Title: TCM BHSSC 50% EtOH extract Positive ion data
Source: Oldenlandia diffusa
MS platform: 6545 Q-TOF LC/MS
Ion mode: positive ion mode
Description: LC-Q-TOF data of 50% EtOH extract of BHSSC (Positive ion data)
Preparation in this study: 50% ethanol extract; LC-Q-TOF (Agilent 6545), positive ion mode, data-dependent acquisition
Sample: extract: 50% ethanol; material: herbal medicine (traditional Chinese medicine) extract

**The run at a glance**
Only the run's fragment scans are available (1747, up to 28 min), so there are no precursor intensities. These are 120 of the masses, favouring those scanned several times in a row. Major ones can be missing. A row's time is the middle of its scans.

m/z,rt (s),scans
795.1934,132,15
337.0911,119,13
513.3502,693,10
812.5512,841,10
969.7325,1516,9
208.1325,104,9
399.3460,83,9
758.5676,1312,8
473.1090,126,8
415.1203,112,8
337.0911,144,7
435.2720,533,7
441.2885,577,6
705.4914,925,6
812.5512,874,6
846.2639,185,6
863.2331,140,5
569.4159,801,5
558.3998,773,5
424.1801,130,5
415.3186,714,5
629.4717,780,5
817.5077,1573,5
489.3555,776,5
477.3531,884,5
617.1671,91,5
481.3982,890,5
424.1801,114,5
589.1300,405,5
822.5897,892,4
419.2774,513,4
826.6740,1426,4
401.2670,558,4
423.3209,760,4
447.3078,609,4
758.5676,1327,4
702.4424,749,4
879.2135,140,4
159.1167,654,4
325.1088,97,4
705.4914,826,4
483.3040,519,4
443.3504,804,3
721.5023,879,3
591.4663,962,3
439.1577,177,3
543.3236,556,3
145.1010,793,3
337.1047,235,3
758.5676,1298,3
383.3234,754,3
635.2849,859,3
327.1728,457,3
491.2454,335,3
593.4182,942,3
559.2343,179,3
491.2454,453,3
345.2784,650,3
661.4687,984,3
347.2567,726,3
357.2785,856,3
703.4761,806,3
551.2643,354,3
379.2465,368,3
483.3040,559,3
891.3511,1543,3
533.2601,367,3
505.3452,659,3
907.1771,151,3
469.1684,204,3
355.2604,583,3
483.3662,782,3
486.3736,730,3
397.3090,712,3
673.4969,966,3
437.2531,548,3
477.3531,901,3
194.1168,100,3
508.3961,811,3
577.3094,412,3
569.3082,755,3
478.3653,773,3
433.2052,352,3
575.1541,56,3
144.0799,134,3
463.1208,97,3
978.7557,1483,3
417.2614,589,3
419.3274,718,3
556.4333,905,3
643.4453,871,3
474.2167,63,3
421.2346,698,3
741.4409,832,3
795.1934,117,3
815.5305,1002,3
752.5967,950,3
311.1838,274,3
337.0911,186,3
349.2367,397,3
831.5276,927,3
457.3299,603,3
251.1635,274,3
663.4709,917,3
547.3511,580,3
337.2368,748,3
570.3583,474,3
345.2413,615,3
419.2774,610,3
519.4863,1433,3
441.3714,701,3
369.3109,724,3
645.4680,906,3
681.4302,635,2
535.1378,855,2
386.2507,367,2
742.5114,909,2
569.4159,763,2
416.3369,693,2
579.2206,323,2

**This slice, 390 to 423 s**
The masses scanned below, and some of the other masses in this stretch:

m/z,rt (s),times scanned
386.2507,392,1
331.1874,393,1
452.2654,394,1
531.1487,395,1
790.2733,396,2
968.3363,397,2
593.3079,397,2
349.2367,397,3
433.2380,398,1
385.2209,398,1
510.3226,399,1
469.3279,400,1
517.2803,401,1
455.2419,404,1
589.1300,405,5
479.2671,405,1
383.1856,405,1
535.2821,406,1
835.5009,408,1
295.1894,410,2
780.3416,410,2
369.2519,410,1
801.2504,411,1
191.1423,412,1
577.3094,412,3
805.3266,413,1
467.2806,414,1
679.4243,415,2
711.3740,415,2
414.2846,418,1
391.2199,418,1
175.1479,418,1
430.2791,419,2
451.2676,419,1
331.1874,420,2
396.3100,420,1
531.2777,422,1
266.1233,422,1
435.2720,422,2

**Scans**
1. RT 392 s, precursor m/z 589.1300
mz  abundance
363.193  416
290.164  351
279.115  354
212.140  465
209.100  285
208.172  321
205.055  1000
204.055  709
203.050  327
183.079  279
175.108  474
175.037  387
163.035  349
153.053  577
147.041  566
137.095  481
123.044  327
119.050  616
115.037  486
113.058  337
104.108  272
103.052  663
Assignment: By mass alone: 104.108 C5H14NO+. Possible markers: 104.108 (choline).

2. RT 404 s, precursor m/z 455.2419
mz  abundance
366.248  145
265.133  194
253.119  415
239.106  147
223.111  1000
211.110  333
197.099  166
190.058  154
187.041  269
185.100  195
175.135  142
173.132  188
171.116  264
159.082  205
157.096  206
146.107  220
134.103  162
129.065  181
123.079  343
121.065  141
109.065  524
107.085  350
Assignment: Best ion formula, uncertain: C27H35O6+.
Fragment ions: m/z 107.085 C8H11+; m/z 109.065 C7H9O+; m/z 121.065 C8H9O+; m/z 123.079 C8H11O+; m/z 171.116 C13H15+; m/z 173.132 C13H17+; m/z 211.110 C15H15O+; m/z 223.111 C16H15O+; m/z 239.106 C16H15O2+

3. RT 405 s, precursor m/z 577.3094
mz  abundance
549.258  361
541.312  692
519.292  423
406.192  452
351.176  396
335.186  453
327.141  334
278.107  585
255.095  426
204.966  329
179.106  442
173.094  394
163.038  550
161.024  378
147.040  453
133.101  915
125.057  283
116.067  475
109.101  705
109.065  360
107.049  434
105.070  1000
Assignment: By mass alone: 109.101 C8H13+, 105.070 C8H9+.

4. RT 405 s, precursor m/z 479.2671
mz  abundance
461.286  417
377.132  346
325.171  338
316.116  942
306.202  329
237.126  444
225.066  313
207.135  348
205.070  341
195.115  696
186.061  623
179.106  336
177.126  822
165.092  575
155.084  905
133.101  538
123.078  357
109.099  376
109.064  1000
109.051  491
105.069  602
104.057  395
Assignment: By mass alone: 105.069 C8H9+.

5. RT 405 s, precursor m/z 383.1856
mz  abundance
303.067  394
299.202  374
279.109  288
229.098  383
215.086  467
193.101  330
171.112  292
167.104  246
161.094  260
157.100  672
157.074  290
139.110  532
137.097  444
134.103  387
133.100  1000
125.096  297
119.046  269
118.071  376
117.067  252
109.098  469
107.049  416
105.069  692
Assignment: By mass alone: 157.100 C12H13+, 137.097 C9H13O+.

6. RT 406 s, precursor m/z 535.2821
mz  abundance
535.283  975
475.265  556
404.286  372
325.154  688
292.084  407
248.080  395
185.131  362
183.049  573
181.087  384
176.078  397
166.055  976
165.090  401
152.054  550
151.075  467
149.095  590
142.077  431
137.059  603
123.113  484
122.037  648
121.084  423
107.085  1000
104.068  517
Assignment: By mass alone: 121.084 C5H13O3+.

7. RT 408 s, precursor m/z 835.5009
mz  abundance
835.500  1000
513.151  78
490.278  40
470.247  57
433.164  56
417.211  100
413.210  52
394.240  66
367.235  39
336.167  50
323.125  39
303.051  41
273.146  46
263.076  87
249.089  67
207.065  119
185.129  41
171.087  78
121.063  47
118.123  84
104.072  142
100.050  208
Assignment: By mass alone: 118.123 C6H16NO+.

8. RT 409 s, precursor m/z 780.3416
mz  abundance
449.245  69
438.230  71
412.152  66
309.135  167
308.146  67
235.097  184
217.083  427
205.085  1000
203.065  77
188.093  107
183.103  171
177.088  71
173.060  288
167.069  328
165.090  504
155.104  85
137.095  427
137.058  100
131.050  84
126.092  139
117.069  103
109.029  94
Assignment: By mass alone: 126.092 C7H12NO+, 117.069 C9H9+, 109.029 C6H5O2+.

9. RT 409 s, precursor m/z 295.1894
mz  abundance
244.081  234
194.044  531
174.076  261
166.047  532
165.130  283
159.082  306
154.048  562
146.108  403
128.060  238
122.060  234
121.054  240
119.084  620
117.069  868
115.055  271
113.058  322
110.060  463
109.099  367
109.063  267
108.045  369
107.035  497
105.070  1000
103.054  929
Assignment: Likely formula C17H26O4 ([M+H]+, ion C17H27O4+). Some main peaks are unassigned, so the spectrum may be mixed.

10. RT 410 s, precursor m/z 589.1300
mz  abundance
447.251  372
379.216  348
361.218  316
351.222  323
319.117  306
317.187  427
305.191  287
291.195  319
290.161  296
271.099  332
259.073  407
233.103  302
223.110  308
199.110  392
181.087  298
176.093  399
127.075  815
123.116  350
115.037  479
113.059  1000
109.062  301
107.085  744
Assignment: By mass alone: 123.116 C9H15+, 107.085 C8H11+.

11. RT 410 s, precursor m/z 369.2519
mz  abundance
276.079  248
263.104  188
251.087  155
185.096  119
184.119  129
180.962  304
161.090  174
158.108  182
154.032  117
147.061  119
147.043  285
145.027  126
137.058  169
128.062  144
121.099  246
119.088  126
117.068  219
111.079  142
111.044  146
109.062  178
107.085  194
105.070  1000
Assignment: By mass alone: 105.070 C8H9+.

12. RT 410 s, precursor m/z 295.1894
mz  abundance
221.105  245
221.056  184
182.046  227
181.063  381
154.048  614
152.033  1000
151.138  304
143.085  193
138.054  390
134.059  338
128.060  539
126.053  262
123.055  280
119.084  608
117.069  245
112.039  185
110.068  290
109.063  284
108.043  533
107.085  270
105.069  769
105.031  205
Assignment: Best ion formula, uncertain: C17H27O4+. This scan alone may not settle the call. Some main peaks are unassigned, so the spectrum may be mixed.

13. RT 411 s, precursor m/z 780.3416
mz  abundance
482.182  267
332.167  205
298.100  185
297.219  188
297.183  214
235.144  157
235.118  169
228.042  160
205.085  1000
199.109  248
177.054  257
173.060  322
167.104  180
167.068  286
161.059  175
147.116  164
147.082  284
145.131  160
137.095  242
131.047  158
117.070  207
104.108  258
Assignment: By mass alone: 117.070 C9H9+, 104.108 C5H14NO+. Possible markers: 104.108 (choline).

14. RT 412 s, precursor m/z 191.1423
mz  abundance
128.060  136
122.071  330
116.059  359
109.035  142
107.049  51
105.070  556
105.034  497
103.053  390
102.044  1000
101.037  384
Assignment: Best ion formula, uncertain: C13H19O+.
Fragment ions: m/z 101.037 C8H5+; m/z 103.053 C8H7+; m/z 105.034 C7H5O+; m/z 105.070 C8H9+; m/z 107.049 C7H7O+

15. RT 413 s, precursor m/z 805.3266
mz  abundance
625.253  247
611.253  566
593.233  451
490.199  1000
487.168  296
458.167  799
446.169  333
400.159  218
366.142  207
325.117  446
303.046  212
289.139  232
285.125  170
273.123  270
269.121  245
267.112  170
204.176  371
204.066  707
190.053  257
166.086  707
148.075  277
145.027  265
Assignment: [M+H]+ of C41H48N4O13; a weak lead is Ep-PxB-5, C=CC1=C(C)C(=Cc2[nH]c(C3c4[nH]c(Cc5[nH]c(C=O)c(C)c5CCOC5OC(CO)C(O)C(O)C5O)c(C)c4C(=O)C3C(=O)OC)c(CCC(=O)O)c2C)NC1=O or something close to it. Class: Tetrapyrroles and derivatives.
Fragment ions: m/z 148.075 C9H10NO+; m/z 166.086 C9H12NO2+; m/z 204.066 C11H10NO3+; m/z 267.112 C16H15N2O2+; m/z 273.123 C15H17N2O3+; m/z 289.139 C12H21N2O6+; m/z 325.117 C18H17N2O4+; m/z 366.142 C20H20N3O4+; m/z 400.159 C18H26NO9+; m/z 446.169 C25H24N3O5+

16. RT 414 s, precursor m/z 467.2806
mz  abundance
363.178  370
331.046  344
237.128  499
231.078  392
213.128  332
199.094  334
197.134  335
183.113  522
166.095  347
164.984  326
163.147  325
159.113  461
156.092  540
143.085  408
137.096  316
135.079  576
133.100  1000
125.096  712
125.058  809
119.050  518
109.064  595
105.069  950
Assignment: By mass alone: 143.085 C11H11+, 105.069 C8H9+.

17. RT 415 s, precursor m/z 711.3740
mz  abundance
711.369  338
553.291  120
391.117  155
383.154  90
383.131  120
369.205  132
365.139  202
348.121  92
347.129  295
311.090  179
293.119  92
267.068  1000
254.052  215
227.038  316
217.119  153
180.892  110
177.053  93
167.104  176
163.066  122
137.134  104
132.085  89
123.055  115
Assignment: No annotation.

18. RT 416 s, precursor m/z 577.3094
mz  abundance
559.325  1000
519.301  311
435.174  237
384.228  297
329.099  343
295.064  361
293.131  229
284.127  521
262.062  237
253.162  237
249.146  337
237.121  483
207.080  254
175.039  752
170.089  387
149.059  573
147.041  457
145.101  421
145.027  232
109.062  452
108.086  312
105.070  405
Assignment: By mass alone: 145.101 C11H13+, 105.070 C8H9+.

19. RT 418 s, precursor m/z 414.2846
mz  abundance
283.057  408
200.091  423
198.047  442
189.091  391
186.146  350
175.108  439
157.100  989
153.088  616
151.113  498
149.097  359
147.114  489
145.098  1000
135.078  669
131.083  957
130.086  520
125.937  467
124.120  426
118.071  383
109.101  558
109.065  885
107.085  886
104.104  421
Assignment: Best ion formula, uncertain: C22H40NO6+.

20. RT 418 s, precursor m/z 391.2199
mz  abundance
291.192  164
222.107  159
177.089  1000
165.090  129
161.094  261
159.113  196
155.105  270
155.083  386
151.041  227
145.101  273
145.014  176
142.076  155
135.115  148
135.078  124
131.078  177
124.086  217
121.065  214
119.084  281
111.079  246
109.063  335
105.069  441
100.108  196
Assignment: By mass alone: 145.101 C11H13+, 105.069 C8H9+.

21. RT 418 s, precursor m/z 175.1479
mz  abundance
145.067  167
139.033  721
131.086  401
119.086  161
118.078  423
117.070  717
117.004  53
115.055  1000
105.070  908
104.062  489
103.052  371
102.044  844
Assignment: The ion is C13H19+. Some main peaks are unassigned, so the spectrum may be mixed.

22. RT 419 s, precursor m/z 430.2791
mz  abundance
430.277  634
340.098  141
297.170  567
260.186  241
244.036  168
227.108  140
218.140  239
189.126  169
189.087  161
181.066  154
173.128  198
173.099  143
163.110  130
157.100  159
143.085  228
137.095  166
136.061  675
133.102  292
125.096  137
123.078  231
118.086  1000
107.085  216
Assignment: By mass alone: 143.085 C11H11+, 118.086 C5H12NO2+.

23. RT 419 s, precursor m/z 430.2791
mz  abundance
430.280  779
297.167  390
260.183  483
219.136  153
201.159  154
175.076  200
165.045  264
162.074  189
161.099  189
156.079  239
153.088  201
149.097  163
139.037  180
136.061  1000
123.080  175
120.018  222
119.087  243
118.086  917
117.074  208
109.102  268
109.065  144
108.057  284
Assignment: By mass alone: 149.097 C10H13O+, 118.086 C5H12NO2+, 109.102 C8H13+.

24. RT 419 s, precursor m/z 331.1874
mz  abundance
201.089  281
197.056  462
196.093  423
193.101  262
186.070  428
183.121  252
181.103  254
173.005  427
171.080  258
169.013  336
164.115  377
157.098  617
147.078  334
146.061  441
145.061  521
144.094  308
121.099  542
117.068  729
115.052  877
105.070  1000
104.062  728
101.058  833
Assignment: By mass alone: 105.070 C8H9+.

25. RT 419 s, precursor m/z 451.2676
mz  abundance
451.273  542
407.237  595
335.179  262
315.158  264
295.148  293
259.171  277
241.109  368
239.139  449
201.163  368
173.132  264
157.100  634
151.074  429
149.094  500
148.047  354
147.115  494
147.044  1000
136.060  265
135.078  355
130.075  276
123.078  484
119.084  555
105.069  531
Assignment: By mass alone: 173.132 C13H17+, 157.100 C12H13+.

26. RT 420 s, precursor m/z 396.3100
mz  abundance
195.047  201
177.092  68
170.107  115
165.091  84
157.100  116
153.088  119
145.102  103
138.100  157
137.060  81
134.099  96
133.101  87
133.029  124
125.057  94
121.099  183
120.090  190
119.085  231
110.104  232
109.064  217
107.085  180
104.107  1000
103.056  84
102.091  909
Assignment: Best ion formula, uncertain: C23H42NO4+.
Fragment ions: m/z 102.091 C5H12NO+; m/z 104.107 C5H14NO+; m/z 107.085 C8H11+; m/z 109.064 C7H9O+; m/z 119.085 C9H11+; m/z 133.029 C8H5O2+; m/z 137.060 C8H9O2+; m/z 145.102 C11H13+; m/z 157.100 C12H13+; m/z 165.091 C10H13O2+

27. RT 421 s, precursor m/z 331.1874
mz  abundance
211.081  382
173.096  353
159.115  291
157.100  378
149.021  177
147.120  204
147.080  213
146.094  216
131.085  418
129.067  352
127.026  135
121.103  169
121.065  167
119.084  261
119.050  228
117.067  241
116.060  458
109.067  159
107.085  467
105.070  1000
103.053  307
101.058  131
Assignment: Best ion formula, uncertain: C18H28NaO4+. This ion alone may not settle the call.
Fragment ions: m/z 101.058 C5H9O2+; m/z 105.070 C8H9+; m/z 107.085 C8H11+; m/z 119.050 C8H7O+; m/z 119.084 C9H11+; m/z 121.065 C8H9O+; m/z 131.085 C10H11+; m/z 147.080 C10H11O+; m/z 157.100 C12H13+; m/z 173.096 C12H13O+

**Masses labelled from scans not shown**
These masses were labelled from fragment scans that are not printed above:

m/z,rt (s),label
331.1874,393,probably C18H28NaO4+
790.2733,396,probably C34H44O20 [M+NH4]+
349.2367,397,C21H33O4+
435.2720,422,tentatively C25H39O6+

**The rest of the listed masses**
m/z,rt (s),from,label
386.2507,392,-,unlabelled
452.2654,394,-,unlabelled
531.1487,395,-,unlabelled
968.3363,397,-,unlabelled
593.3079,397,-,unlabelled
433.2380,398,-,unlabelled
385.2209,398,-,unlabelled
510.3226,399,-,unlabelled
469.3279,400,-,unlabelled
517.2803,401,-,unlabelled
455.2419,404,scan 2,tentatively C27H35O6+
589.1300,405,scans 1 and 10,unlabelled
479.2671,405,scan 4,unlabelled
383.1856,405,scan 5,unlabelled
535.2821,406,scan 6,unlabelled
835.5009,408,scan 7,unlabelled
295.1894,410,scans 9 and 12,probably C17H26O4 [M+H]+ (the spectrum may be mixed)
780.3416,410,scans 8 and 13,unlabelled
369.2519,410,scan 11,unlabelled
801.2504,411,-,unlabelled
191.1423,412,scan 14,tentatively C13H19O+
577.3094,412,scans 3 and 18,unlabelled
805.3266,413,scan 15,"tentatively Ep-PxB-5 or an isomer, C41H48N4O13 [M+H]+"
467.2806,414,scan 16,unlabelled
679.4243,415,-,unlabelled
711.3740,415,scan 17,unlabelled
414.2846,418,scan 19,tentatively C22H40NO6+
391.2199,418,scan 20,unlabelled
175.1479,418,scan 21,probably C13H19+ (the spectrum may be mixed)
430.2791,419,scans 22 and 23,unlabelled
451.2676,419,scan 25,unlabelled
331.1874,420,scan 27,tentatively C18H28NaO4+
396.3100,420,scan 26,tentatively C23H42NO4+
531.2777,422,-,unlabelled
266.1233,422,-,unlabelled